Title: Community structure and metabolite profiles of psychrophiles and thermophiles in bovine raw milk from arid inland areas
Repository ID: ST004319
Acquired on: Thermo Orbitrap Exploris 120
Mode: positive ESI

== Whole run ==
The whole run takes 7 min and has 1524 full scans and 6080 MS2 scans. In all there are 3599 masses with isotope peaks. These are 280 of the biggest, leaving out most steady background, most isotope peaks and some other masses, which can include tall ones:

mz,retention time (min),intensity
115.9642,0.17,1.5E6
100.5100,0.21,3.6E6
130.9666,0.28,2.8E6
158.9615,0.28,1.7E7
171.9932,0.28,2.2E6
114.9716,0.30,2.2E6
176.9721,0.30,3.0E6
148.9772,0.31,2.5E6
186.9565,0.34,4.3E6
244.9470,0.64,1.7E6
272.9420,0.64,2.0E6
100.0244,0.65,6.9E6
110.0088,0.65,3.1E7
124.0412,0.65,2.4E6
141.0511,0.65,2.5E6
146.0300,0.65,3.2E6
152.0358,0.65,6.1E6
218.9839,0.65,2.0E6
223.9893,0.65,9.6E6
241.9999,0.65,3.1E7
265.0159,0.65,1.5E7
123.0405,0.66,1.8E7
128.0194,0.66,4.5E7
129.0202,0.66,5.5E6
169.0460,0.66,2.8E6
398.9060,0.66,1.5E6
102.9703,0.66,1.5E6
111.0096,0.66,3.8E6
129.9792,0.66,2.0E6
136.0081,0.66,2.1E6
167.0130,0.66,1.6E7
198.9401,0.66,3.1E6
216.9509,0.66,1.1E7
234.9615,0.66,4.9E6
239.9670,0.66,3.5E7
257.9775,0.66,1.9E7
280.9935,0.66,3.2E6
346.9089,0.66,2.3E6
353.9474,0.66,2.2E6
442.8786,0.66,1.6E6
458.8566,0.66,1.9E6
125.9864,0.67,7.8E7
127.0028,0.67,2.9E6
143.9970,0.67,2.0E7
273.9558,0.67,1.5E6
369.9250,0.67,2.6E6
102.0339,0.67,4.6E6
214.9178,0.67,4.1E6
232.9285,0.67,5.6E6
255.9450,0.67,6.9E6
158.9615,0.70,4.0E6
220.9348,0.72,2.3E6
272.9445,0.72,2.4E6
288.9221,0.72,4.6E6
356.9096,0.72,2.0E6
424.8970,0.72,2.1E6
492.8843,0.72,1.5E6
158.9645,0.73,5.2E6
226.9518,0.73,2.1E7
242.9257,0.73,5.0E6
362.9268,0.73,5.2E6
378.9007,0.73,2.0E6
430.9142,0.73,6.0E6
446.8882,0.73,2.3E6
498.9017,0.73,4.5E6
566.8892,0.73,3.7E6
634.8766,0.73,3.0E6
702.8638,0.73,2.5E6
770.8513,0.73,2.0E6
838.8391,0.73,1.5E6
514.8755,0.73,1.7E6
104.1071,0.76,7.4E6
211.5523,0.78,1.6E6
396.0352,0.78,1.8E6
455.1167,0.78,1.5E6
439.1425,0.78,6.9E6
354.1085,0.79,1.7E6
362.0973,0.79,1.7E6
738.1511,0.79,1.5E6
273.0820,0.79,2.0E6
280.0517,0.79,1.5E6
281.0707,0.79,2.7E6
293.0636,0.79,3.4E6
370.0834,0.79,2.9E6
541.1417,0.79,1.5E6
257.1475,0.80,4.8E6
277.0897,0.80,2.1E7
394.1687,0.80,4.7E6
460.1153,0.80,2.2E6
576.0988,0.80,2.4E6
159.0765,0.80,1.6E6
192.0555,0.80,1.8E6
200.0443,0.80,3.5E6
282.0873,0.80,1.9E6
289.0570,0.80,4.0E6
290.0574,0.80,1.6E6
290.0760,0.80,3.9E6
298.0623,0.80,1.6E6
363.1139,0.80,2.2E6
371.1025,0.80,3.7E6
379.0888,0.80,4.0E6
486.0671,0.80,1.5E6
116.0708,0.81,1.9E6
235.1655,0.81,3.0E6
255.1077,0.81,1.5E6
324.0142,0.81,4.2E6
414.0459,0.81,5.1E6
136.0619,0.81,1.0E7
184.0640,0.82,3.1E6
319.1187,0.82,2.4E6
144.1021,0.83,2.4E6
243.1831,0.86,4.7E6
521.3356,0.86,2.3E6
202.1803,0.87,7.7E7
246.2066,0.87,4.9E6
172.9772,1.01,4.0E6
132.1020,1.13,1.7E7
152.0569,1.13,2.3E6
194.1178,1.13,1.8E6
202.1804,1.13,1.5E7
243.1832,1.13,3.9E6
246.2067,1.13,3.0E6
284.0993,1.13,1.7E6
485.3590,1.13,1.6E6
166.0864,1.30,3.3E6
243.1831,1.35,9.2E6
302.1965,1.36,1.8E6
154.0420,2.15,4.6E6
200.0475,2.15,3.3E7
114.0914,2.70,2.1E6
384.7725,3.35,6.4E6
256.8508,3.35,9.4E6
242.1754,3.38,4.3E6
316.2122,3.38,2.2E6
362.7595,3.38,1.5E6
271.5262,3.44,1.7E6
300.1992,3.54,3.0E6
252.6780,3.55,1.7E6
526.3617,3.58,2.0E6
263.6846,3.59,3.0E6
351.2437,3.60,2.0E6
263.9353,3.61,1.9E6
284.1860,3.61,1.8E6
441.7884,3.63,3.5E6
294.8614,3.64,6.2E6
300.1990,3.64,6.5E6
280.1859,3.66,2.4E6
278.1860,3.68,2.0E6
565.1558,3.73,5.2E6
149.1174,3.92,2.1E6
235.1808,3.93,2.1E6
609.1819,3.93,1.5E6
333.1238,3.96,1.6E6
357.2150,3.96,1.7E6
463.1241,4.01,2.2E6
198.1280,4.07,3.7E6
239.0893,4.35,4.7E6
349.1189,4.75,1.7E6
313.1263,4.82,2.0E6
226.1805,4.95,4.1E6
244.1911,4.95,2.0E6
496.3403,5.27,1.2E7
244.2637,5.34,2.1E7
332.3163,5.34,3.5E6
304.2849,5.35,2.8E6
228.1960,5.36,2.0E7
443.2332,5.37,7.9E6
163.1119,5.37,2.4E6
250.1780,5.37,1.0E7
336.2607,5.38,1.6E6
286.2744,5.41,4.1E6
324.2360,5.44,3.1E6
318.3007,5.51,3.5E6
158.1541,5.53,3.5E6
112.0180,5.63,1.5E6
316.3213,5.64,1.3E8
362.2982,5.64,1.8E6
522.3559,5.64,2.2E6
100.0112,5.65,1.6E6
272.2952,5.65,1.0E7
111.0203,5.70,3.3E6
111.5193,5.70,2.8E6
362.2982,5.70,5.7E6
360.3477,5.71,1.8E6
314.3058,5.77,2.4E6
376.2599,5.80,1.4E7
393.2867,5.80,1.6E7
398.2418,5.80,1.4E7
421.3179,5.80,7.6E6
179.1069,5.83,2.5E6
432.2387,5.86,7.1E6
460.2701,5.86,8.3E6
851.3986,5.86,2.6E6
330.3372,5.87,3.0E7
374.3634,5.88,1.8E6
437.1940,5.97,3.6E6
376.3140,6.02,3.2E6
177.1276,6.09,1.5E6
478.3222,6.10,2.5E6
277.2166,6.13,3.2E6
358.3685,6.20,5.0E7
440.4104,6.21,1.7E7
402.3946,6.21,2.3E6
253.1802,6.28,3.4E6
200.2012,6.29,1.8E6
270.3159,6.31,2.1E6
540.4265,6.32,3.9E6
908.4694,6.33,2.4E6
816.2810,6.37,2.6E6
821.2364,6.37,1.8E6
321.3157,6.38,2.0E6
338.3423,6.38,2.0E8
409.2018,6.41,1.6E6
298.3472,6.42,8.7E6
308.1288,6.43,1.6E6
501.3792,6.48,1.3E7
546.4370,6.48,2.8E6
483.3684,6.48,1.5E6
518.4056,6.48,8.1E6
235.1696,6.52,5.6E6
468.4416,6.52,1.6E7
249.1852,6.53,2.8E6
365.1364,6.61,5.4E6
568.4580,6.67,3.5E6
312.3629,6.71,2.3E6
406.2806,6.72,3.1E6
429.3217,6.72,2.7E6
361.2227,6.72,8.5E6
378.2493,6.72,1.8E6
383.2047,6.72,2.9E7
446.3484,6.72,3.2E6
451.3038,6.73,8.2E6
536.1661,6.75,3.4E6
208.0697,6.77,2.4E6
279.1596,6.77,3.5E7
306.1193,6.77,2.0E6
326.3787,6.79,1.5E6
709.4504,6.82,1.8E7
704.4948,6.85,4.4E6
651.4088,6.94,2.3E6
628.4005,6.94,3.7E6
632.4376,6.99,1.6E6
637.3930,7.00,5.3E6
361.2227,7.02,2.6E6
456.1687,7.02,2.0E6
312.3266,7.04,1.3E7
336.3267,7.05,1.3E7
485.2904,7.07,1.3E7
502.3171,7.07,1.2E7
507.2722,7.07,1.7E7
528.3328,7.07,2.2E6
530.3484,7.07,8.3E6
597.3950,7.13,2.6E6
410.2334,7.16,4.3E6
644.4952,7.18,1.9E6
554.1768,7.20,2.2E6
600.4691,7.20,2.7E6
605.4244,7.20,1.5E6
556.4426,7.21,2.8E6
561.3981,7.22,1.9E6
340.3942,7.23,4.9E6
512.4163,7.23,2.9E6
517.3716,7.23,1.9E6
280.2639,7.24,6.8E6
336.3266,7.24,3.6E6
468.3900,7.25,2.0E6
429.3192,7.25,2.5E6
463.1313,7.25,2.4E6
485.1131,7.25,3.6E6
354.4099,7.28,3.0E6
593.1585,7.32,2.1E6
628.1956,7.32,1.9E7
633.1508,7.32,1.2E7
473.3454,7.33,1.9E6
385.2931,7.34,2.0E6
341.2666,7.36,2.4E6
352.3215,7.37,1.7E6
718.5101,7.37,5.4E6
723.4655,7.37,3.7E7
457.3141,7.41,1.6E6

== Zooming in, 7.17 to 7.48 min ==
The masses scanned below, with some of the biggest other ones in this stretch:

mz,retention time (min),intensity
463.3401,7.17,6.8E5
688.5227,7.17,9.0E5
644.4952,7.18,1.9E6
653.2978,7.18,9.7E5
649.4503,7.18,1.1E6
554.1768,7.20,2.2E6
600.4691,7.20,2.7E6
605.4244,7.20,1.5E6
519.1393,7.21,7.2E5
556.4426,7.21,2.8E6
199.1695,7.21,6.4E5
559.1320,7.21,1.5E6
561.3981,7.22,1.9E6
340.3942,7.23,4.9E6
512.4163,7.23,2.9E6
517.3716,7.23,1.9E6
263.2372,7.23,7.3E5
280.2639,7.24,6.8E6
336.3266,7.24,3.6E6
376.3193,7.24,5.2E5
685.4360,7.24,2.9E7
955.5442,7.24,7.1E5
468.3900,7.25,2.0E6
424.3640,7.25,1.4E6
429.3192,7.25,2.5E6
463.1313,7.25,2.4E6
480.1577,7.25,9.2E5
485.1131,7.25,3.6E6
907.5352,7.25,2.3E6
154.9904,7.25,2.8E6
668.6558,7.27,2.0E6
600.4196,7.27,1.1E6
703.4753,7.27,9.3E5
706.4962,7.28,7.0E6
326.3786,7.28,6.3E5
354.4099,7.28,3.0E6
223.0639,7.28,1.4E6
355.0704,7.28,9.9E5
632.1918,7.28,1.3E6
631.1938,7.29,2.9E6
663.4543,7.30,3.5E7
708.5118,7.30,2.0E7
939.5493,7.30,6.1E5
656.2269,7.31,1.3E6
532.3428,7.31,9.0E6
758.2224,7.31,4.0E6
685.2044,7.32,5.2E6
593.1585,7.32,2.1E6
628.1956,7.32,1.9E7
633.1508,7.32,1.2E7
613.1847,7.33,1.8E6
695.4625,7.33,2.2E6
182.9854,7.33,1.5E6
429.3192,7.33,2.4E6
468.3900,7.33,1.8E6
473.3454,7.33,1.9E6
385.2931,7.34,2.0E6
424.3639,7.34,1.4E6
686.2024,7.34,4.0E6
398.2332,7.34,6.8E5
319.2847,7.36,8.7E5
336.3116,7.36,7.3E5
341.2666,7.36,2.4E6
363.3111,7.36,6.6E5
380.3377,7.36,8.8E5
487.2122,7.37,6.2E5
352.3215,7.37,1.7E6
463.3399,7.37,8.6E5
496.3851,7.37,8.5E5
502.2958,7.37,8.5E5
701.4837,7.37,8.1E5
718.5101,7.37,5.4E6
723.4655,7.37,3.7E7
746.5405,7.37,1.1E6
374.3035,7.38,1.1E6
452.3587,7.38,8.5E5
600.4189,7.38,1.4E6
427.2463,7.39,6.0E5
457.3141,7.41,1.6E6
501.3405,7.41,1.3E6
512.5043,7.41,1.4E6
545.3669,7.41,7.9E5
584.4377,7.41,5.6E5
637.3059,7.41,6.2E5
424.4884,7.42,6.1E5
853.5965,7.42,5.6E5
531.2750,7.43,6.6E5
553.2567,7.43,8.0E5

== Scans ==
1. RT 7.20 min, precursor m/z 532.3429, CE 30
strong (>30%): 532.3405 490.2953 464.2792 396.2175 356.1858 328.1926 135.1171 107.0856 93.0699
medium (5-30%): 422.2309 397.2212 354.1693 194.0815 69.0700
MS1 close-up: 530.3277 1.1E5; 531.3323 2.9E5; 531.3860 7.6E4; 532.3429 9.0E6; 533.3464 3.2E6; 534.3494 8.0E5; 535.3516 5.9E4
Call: Losses from the precursor: C3H6 to 490.2953, C5H8 to 464.2792. Fragments with one fitting formula: 135.1171 C10H15+, 107.0856 C8H11+, 93.0699 C7H9+, 69.0700 C5H9+. No confident formula. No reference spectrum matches.

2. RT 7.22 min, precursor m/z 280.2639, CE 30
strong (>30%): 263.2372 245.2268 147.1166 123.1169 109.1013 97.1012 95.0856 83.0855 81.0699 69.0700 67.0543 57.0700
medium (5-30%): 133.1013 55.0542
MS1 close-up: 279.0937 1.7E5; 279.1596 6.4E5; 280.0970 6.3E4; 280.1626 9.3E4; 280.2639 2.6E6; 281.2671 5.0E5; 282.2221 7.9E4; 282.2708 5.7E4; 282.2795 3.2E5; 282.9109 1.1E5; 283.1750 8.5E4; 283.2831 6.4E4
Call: A weak lead: FA 18:2 amide, C18H33NO, [M+H]+.
Annotated peaks:
55.0542 C4H7+
57.0700 C4H9+
67.0543 C5H7+
69.0700 C5H9+
81.0699 C6H9+
83.0855 C6H11+
95.0856 C7H11+
97.1012 C7H13+
109.1013 C8H13+
123.1169 C9H15+
133.1013 C10H13+
147.1166 C11H15+
245.2268 C18H29+
263.2372 C18H31O+

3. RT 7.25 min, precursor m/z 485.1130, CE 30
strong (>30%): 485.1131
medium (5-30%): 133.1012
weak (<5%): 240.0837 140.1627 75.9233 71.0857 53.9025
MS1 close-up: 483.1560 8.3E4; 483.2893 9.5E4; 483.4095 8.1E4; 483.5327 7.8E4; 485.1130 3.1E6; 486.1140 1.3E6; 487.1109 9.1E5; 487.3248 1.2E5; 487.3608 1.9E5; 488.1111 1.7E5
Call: The ion is C23H21F3N2NaO3S+. Another ion of the same compound would help confirm this.
Annotated peaks:
71.0857 C5H11+
133.1012 C10H13+
485.1131 precursor

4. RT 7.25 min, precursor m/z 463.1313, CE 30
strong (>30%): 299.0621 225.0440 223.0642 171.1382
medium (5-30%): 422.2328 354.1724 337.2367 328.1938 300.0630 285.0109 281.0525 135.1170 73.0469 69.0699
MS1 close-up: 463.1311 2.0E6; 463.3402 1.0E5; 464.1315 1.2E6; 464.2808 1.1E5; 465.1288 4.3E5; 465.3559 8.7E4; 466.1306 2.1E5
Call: Elutes with scan 3, and together they fit one molecule, C23H21F3N2O3S, as [M+Na]+ there and [M+H]+ here. Going by this scan only: Fragments with one fitting formula: 171.1382 C10H19O2+, 135.1170 C10H15+, 69.0699 C5H9+. No confident formula. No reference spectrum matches.

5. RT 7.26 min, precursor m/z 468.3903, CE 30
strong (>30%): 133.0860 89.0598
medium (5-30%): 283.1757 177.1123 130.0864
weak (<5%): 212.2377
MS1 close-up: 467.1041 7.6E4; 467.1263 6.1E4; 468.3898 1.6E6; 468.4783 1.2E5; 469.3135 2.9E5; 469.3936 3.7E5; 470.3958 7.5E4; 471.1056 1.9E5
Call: [M+NH4]+ of C24H50O7; a weak lead is Hexaethylene glycol monododecyl ether, CCCCCCCCCCCCOCCOCCOCCOCCOCCOCCO or something close to it. Class: Organooxygen compounds.
Annotated peaks:
212.2377 C14H30N+
283.1757 C12H27O7+

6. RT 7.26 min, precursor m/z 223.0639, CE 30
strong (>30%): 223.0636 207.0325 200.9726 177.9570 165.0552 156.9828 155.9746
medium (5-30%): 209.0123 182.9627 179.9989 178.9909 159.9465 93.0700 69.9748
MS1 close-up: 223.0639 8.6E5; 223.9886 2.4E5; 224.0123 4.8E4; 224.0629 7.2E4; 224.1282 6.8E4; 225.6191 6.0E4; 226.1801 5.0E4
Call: Fragments with one fitting formula: 93.0700 C7H9+. No confident formula. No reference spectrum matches.

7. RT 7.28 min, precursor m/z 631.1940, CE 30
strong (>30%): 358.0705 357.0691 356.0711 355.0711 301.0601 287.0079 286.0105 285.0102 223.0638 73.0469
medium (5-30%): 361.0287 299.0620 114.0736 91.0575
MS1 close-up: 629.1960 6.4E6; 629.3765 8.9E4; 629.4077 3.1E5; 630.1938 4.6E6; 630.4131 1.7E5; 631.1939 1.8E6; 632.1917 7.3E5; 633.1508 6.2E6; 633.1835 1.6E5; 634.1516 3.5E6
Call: No confident formula. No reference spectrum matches.

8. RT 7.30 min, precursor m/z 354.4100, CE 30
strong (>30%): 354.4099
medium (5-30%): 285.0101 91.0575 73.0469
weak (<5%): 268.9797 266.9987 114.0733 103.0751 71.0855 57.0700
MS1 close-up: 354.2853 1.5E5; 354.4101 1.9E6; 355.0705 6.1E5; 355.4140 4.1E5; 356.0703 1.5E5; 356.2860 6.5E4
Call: Likely siloxane background ion.

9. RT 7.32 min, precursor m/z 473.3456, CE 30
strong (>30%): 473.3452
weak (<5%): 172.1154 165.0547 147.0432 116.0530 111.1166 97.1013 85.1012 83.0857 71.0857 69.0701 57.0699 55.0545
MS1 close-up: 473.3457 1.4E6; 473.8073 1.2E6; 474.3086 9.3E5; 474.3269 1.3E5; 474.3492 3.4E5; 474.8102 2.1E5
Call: [M+Na]+ of C24H50O7; a weak lead is Hexaethylene glycol monododecyl ether, CCCCCCCCCCCCOCCOCCOCCOCCOCCOCCO or something close to it. Class: Organooxygen compounds. Another ion of the same compound would help confirm this.
Annotated peaks:
55.0545 C4H7+
57.0699 C4H9+
69.0701 C5H9+
71.0857 C5H11+
83.0857 C6H11+
85.1012 C6H13+
97.1013 C7H13+
111.1166 C8H15+
473.3452 precursor

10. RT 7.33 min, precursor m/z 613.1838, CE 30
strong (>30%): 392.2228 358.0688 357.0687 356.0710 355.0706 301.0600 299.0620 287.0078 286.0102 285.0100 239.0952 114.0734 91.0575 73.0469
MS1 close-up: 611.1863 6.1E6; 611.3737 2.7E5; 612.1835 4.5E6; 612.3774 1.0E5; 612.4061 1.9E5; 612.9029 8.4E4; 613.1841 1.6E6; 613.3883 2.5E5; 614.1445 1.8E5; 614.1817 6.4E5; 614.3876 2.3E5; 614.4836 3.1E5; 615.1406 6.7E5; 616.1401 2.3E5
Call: No confident formula. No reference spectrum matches.

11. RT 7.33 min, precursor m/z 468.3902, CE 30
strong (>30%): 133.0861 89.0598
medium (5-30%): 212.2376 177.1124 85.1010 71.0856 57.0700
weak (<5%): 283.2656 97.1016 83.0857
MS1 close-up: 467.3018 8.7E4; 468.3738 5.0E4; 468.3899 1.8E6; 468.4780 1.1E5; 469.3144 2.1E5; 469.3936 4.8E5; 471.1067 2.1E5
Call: Comes out with scan 9, and the two masses fit one molecule, C24H50O7, as [M+Na]+ there and [M+NH4]+ here. [M+NH4]+ of C24H50O7; a weak lead is Hexaethylene glycol monododecyl ether, CCCCCCCCCCCCOCCOCCOCCOCCOCCOCCO or something close to it. Class: Organooxygen compounds.
Annotated peaks:
57.0700 C4H9+
71.0856 C5H11+
83.0857 C6H11+
85.1010 C6H13+
97.1016 C7H13+
212.2376 C14H30N+

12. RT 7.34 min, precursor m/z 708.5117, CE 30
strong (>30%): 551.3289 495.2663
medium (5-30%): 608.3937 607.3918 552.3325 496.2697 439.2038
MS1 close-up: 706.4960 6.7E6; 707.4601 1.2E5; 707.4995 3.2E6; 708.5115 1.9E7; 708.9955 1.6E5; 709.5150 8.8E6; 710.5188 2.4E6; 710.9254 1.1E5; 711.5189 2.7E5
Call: Ranked ion formulas (unconfirmed): C44H71NO4P+, score 0.18. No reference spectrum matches.

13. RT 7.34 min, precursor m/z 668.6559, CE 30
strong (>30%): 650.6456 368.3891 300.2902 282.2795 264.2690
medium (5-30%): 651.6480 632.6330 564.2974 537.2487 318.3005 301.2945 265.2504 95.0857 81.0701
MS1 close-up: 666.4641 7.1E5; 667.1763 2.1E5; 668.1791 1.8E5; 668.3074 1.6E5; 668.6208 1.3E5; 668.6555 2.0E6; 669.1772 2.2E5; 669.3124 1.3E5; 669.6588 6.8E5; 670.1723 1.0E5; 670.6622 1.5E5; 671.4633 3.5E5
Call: A weak lead: Cer 42:0;O3, C42H85NO4, [M+H]+.
Annotated peaks:
81.0701 C6H9+
95.0857 C7H11+
264.2690 C18H34N+
282.2795 C18H36NO+
300.2902 C18H38NO2+
318.3005 C18H40NO3+
368.3891 C24H50NO+
632.6330 C42H82NO2+
650.6456 C42H84NO3+

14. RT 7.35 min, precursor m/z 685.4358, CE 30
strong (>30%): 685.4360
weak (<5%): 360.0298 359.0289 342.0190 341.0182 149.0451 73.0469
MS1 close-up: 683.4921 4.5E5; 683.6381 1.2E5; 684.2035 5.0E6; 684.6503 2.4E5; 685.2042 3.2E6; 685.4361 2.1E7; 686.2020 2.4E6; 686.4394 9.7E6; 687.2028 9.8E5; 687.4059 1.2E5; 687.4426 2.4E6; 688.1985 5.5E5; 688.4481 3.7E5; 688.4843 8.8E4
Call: Likely siloxane background ion. This scan alone may not settle the call.

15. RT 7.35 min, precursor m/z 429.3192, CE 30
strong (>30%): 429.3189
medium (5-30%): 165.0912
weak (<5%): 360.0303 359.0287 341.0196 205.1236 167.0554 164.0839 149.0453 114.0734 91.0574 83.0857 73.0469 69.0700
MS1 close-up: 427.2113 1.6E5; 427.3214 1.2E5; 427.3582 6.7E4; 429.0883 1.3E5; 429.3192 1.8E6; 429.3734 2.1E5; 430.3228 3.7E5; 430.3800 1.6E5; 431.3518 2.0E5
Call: The ion is C22H46NaO6+. Another ion of the same compound would help confirm this.

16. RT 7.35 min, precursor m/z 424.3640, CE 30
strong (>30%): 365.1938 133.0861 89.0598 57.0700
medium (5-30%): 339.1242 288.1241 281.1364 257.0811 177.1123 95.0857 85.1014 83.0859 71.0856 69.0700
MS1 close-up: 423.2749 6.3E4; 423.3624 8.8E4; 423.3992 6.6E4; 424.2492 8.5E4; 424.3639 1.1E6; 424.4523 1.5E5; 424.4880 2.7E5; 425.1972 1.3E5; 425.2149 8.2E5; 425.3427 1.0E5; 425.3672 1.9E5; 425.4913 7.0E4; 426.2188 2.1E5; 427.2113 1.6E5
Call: [M+NH4]+ of C22H46O6; a weak lead is Laureth-5, CCCCCCCCCCCCOCCOCCOCCOCCOCCO or something close to it. Class: Organooxygen compounds.
Annotated peaks:
57.0700 C4H9+
69.0700 C5H9+
71.0856 C5H11+
83.0859 C6H11+
85.1014 C6H13+
95.0857 C7H11+

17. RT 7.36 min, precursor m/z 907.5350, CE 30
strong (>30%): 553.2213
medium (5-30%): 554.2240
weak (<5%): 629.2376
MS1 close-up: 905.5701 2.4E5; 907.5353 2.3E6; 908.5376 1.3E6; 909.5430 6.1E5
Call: Tentative composition C55H72N4NaO6+.
Annotated peaks:
553.2213 C33H30N4NaO3+
629.2376 C35H34N4NaO6+
Possible structures for C55H72N4O6 [M+Na]+ (probability):
Pheophytin-b, C=Cc1c(C)c2cc3nc(c4c5[nH]c(cc6nc(cc1[nH]2)C(C=O)=C6CC)c(C)c5C(=O)C4C(=O)OC)C(CCC(=O)OCC=C(C)CCCC(C)CCCC(C)CCCC(C)C)C3C: 0.13
other: 0.87

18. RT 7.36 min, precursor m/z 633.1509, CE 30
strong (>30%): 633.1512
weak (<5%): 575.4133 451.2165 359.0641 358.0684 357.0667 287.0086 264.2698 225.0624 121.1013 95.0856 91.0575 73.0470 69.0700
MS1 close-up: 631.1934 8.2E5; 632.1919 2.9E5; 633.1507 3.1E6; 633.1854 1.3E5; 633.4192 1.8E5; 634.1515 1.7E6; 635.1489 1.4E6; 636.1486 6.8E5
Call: Fragments with one fitting formula: 121.1013 C9H13+, 95.0856 C7H11+, 69.0700 C5H9+. No confident formula. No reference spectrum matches.

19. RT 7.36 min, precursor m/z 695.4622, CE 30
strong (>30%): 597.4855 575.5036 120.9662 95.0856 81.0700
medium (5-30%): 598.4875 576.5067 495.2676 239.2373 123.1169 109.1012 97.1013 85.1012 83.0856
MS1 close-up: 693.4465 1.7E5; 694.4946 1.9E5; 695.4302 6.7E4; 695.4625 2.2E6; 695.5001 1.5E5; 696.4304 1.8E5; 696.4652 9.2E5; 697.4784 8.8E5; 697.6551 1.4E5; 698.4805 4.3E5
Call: The ion is C37H69NaO8P+.

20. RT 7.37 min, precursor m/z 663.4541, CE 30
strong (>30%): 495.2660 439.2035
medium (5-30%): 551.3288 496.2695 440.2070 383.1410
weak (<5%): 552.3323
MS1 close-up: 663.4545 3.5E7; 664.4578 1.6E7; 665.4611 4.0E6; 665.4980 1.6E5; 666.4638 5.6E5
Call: Likely Tris(2,4-di-tert-butylphenyl)phosphate, CC(C)(C)c1ccc(OP(=O)(Oc2ccc(C(C)(C)C)cc2C(C)(C)C)Oc2ccc(C(C)(C)C)cc2C(C)(C)C)c(C(C)(C)C)c1 (C42H63O4P, [M+H]+). Class: Organic phosphoric acids and derivatives.
Annotated peaks:
383.1410 C22H24O4P+
439.2035 C26H32O4P+
495.2660 C30H40O4P+
551.3288 C34H48O4P+
Possible structures for C42H63O4P [M+H]+ (probability):
Tris(2,4-di-tert-butylphenyl)phosphate, CC(C)(C)c1ccc(OP(=O)(Oc2ccc(C(C)(C)C)cc2C(C)(C)C)Oc2ccc(C(C)(C)C)cc2C(C)(C)C)c(C(C)(C)C)c1: 0.83
other: 0.17

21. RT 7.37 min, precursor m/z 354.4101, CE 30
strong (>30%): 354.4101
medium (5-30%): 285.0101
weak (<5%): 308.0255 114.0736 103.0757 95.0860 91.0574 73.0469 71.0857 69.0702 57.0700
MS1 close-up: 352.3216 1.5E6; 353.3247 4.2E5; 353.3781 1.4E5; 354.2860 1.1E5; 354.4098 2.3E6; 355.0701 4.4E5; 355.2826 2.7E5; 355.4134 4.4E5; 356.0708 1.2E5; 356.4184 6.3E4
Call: Likely siloxane background ion.

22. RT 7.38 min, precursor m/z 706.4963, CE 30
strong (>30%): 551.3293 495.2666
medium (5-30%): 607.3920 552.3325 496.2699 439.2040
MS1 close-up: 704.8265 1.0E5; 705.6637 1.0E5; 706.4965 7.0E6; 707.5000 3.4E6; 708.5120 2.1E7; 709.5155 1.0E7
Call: Ranked ion formulas (unconfirmed): C44H69NO4P+, score 0.30. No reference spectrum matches.

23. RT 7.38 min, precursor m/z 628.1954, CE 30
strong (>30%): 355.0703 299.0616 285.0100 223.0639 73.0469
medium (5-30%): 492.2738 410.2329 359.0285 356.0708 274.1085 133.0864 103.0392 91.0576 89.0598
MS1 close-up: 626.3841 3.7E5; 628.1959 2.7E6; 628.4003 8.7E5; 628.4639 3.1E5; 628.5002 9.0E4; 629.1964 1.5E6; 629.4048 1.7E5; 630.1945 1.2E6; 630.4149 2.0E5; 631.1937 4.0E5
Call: Fragments with one fitting formula: 133.0864 C6H13O3+, 103.0392 C4H7O3+, 89.0598 C4H9O2+. No confident formula. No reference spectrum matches.

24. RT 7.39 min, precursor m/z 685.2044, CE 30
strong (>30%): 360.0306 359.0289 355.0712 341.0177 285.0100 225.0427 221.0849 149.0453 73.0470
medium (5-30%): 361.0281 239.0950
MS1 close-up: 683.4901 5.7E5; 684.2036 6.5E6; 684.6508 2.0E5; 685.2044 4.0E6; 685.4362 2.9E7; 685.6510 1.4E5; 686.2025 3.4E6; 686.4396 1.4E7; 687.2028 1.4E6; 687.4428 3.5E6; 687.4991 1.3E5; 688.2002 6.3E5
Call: Likely siloxane background ion. The spectrum may be mixed.

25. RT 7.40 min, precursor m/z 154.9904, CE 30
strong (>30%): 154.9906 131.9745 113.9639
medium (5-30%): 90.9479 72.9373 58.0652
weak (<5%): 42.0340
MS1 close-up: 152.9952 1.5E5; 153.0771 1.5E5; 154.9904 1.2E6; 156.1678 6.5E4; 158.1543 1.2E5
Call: Likely inorganic or metal-containing ion.

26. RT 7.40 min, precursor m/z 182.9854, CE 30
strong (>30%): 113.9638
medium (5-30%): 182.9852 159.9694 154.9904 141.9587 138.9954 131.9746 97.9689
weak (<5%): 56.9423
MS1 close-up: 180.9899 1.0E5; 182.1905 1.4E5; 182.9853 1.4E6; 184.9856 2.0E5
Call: Likely inorganic or metal-containing ion.

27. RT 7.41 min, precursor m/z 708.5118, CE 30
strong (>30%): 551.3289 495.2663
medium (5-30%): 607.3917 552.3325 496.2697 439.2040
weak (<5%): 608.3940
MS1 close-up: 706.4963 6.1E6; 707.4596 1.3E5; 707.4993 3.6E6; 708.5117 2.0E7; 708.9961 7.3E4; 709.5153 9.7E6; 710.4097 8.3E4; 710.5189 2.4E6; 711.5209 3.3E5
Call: Ranked ion formulas (unconfirmed): C44H71NO4P+, score 0.27. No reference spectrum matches.

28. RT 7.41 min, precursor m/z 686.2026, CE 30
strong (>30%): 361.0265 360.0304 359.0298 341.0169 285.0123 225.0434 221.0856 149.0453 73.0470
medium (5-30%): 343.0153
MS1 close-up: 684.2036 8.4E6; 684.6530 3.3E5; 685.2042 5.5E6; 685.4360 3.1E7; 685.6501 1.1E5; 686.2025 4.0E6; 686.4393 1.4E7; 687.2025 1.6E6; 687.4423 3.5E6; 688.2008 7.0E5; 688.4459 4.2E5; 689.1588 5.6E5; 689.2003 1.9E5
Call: Likely siloxane background ion. The spectrum may be mixed.

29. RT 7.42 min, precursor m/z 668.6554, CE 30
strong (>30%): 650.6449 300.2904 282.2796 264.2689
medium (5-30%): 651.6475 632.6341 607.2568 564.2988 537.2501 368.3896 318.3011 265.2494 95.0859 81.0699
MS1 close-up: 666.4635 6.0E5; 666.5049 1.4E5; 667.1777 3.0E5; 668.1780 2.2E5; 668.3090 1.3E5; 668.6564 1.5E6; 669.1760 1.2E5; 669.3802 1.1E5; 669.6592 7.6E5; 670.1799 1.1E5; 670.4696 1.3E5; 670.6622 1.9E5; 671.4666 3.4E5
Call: A weak lead: Cer 42:0;O3, C42H85NO4, [M+H]+.
Annotated peaks:
81.0699 C6H9+
95.0859 C7H11+
264.2689 C18H34N+
282.2796 C18H36NO+
300.2904 C18H38NO2+
318.3011 C18H40NO3+
368.3896 C24H50NO+
632.6341 C42H82NO2+
650.6449 C42H84NO3+

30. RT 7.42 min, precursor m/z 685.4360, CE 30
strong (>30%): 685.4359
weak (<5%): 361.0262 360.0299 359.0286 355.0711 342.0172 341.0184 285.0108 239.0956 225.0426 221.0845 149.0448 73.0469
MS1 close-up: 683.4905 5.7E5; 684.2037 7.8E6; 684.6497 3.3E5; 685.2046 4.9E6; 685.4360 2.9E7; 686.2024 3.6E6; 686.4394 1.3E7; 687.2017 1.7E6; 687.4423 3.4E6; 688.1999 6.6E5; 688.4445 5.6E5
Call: Likely siloxane background ion.

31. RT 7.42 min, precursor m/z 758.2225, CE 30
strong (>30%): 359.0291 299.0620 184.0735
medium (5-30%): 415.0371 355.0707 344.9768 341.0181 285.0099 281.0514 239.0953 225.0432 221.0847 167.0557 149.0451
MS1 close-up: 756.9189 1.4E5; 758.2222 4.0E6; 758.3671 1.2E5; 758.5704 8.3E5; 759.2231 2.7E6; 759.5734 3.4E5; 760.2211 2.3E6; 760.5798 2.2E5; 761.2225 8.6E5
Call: Fragments with one fitting formula: 149.0451 C5H9O5+. No confident formula. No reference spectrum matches.

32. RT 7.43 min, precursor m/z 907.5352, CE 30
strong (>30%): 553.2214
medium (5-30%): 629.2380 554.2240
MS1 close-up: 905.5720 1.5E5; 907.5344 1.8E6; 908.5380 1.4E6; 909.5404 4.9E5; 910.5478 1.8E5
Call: Tentative composition C55H72N4NaO6+.
Annotated peaks:
553.2214 C33H30N4NaO3+
629.2380 C35H34N4NaO6+
Possible structures for C55H72N4O6 [M+Na]+ (probability):
Pheophytin-b, C=Cc1c(C)c2cc3nc(c4c5[nH]c(cc6nc(cc1[nH]2)C(C=O)=C6CC)c(C)c5C(=O)C4C(=O)OC)C(CCC(=O)OCC=C(C)CCCC(C)CCCC(C)CCCC(C)C)C3C: 0.13
other: 0.87

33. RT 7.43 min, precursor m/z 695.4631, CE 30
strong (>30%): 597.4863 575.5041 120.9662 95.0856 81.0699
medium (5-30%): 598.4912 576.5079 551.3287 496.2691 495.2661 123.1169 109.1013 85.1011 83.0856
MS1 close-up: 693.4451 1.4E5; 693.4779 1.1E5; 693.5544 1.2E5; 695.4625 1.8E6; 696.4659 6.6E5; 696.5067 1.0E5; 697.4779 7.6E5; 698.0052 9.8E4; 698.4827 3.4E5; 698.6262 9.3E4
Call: The ion is C37H69NaO8P+.

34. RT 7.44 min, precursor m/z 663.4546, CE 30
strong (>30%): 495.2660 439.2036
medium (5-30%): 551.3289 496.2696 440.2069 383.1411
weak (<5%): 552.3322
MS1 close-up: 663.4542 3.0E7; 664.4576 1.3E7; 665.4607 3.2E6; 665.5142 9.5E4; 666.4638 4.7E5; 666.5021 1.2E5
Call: Likely Tris(2,4-di-tert-butylphenyl)phosphate, CC(C)(C)c1ccc(OP(=O)(Oc2ccc(C(C)(C)C)cc2C(C)(C)C)Oc2ccc(C(C)(C)C)cc2C(C)(C)C)c(C(C)(C)C)c1 (C42H63O4P, [M+H]+). Class: Organic phosphoric acids and derivatives.
Annotated peaks:
383.1411 C22H24O4P+
439.2036 C26H32O4P+
495.2660 C30H40O4P+
551.3289 C34H48O4P+
Possible structures for C42H63O4P [M+H]+ (probability):
Tris(2,4-di-tert-butylphenyl)phosphate, CC(C)(C)c1ccc(OP(=O)(Oc2ccc(C(C)(C)C)cc2C(C)(C)C)Oc2ccc(C(C)(C)C)cc2C(C)(C)C)c(C(C)(C)C)c1: 0.83
other: 0.17

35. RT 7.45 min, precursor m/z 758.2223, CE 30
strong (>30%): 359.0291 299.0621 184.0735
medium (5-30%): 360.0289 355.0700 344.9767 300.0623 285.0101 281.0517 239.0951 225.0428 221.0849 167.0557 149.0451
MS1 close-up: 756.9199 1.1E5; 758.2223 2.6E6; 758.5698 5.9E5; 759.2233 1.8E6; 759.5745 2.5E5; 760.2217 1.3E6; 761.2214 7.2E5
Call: Fragments with one fitting formula: 149.0451 C5H9O5+. No confident formula. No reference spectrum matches.

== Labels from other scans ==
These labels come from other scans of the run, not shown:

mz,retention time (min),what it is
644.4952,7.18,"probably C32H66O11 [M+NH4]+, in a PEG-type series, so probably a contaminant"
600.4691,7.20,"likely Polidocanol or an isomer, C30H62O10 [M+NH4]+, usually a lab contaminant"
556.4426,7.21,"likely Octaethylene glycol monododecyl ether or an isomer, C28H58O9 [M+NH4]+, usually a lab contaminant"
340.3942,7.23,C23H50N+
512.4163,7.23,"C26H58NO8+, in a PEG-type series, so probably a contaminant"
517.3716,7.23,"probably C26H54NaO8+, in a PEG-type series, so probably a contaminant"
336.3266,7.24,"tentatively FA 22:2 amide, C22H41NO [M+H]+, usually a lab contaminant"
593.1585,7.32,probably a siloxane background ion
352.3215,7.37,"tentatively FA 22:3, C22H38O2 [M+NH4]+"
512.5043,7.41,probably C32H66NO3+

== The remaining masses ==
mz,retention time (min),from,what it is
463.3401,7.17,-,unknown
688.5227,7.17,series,"probably an ethoxylated polymer, in a series with steps of C2H4O"
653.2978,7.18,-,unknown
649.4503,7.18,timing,"probably [M+Na]+ of the molecule that gives 644.4952 (C32H66O11), in a PEG-type series, so probably a contaminant"
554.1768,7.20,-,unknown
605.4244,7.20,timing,"probably [M+Na]+ of the molecule that gives 600.4691 (likely Polidocanol or an isomer), usually a lab contaminant"
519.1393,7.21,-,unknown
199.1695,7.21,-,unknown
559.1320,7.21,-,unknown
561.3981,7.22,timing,"probably [M+Na]+ of the molecule that gives 556.4426 (likely Octaethylene glycol monododecyl ether or an isomer), usually a lab contaminant"
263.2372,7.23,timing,probably [M+H-NH3]+ of the molecule that gives 280.2639 (tentatively FA 18:2 amide)
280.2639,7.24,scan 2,"tentatively FA 18:2 amide, C18H33NO [M+H]+"
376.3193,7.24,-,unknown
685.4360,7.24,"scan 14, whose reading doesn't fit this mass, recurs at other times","unknown (perhaps background, or a peak's tail)"
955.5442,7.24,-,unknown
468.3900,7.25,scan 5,"tentatively Hexaethylene glycol monododecyl ether or an isomer, C24H50O7 [M+NH4]+, usually a lab contaminant"
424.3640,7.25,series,"probably an ethoxylated polymer, in a series with steps of C2H4O"
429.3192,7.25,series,"probably an ethoxylated polymer, in a series with steps of C2H4O"
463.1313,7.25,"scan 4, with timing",probably [M+H]+ of the molecule that gives 485.1131 (C23H21F3N2O3S)
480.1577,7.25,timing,probably [M+NH4]+ of the molecule that gives 485.1131 (C23H21F3N2O3S)
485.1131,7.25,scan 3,"probably C23H21F3N2NaO3S+, which with 463.1313 and 480.1577 fits [M+Na]+ of C23H21F3N2O3S"
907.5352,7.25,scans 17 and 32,tentatively C55H72N4NaO6+
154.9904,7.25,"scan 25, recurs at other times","probably an inorganic or metal-containing ion (perhaps background, or a peak's tail)"
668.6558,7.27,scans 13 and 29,"tentatively Cer 42:0;O3, C42H85NO4 [M+H]+"
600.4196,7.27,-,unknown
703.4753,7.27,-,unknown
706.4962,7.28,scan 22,unknown
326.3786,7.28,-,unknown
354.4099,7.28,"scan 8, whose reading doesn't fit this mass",unknown
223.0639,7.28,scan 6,unknown
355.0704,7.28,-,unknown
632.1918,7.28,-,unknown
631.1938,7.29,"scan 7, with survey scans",probably an isotope peak of 628.1956
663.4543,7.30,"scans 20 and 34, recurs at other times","likely Tris(2,4-di-tert-butylphenyl)phosphate, C42H63O4P [M+H]+, usually a lab contaminant (perhaps background, or a peak's tail)"
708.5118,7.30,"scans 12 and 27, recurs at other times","unknown (perhaps background, or a peak's tail)"
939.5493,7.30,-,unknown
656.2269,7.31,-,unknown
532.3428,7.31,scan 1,unknown
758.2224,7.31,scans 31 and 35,unknown
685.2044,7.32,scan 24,probably a siloxane background ion
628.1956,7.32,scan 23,unknown
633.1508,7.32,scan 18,unknown
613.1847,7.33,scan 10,unknown
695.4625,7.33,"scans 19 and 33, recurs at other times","probably C37H69NaO8P+ (perhaps background, or a peak's tail)"
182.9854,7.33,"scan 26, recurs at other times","probably an inorganic or metal-containing ion (perhaps background, or a peak's tail)"
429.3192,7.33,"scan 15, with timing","probably [M+Na]+ of the molecule that gives 424.3639 (tentatively Laureth-5 or an isomer), usually a lab contaminant"
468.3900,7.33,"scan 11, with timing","probably [M+NH4]+ of the molecule that gives 473.3454 (tentatively Hexaethylene glycol monododecyl ether or an isomer), usually a lab contaminant"
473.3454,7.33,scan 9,"tentatively Hexaethylene glycol monododecyl ether or an isomer, C24H50O7 [M+Na]+, usually a lab contaminant"
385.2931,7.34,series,"probably an ethoxylated polymer, in a series with steps of C2H4O"
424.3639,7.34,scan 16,"tentatively Laureth-5 or an isomer, C22H46O6 [M+NH4]+, usually a lab contaminant"
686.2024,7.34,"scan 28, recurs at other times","probably a siloxane background ion (perhaps background, or a peak's tail)"
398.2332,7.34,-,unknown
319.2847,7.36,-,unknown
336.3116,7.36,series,"probably an ethoxylated polymer, in a series with steps of C2H4O"
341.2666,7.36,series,"probably an ethoxylated polymer, in a series with steps of C2H4O"
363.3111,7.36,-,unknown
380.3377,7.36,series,"probably an ethoxylated polymer, in a series with steps of C2H4O"
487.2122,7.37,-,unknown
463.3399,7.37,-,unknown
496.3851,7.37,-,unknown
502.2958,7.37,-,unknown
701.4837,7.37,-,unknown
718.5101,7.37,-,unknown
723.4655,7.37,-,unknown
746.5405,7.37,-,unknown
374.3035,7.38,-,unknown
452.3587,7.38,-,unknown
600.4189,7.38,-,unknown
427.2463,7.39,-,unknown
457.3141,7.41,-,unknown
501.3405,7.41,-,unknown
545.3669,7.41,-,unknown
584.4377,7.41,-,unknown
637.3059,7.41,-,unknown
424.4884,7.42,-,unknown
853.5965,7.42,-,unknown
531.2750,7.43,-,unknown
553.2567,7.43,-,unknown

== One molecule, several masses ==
- At 7.18 min, 2 masses probably come from one molecule, C32H66O11, in a PEG-type series, so probably a contaminant: 644.4952 [M+NH4]+ and 649.4503 [M+Na]+.
- At 7.20 min, 2 masses probably come from one molecule, likely Polidocanol or an isomer (C30H62O10), usually a lab contaminant: 600.4691 [M+NH4]+ and 605.4244 [M+Na]+.
- At 7.21 min, 2 masses probably come from one molecule, likely Octaethylene glycol monododecyl ether or an isomer (C28H58O9), usually a lab contaminant: 556.4426 [M+NH4]+ and 561.3981 [M+Na]+.
- At 7.24 min, 2 masses probably come from one molecule, tentatively FA 18:2 amide (C18H33NO): 280.2639 [M+H]+ and 263.2372 [M+H-NH3]+.
- At 7.25 min, 3 masses probably come from one molecule, C23H21F3N2O3S: 485.1131 [M+Na]+, 463.1313 [M+H]+ and 480.1577 [M+NH4]+.
- At 7.33 min, 2 masses probably come from one molecule, tentatively Hexaethylene glycol monododecyl ether or an isomer (C24H50O7), usually a lab contaminant: 473.3454 [M+Na]+ and 468.3900 [M+NH4]+.
- At 7.34 min, 2 masses probably come from one molecule, tentatively Laureth-5 or an isomer (C22H46O6), usually a lab contaminant: 424.3639 [M+NH4]+ and 429.3192 [M+Na]+.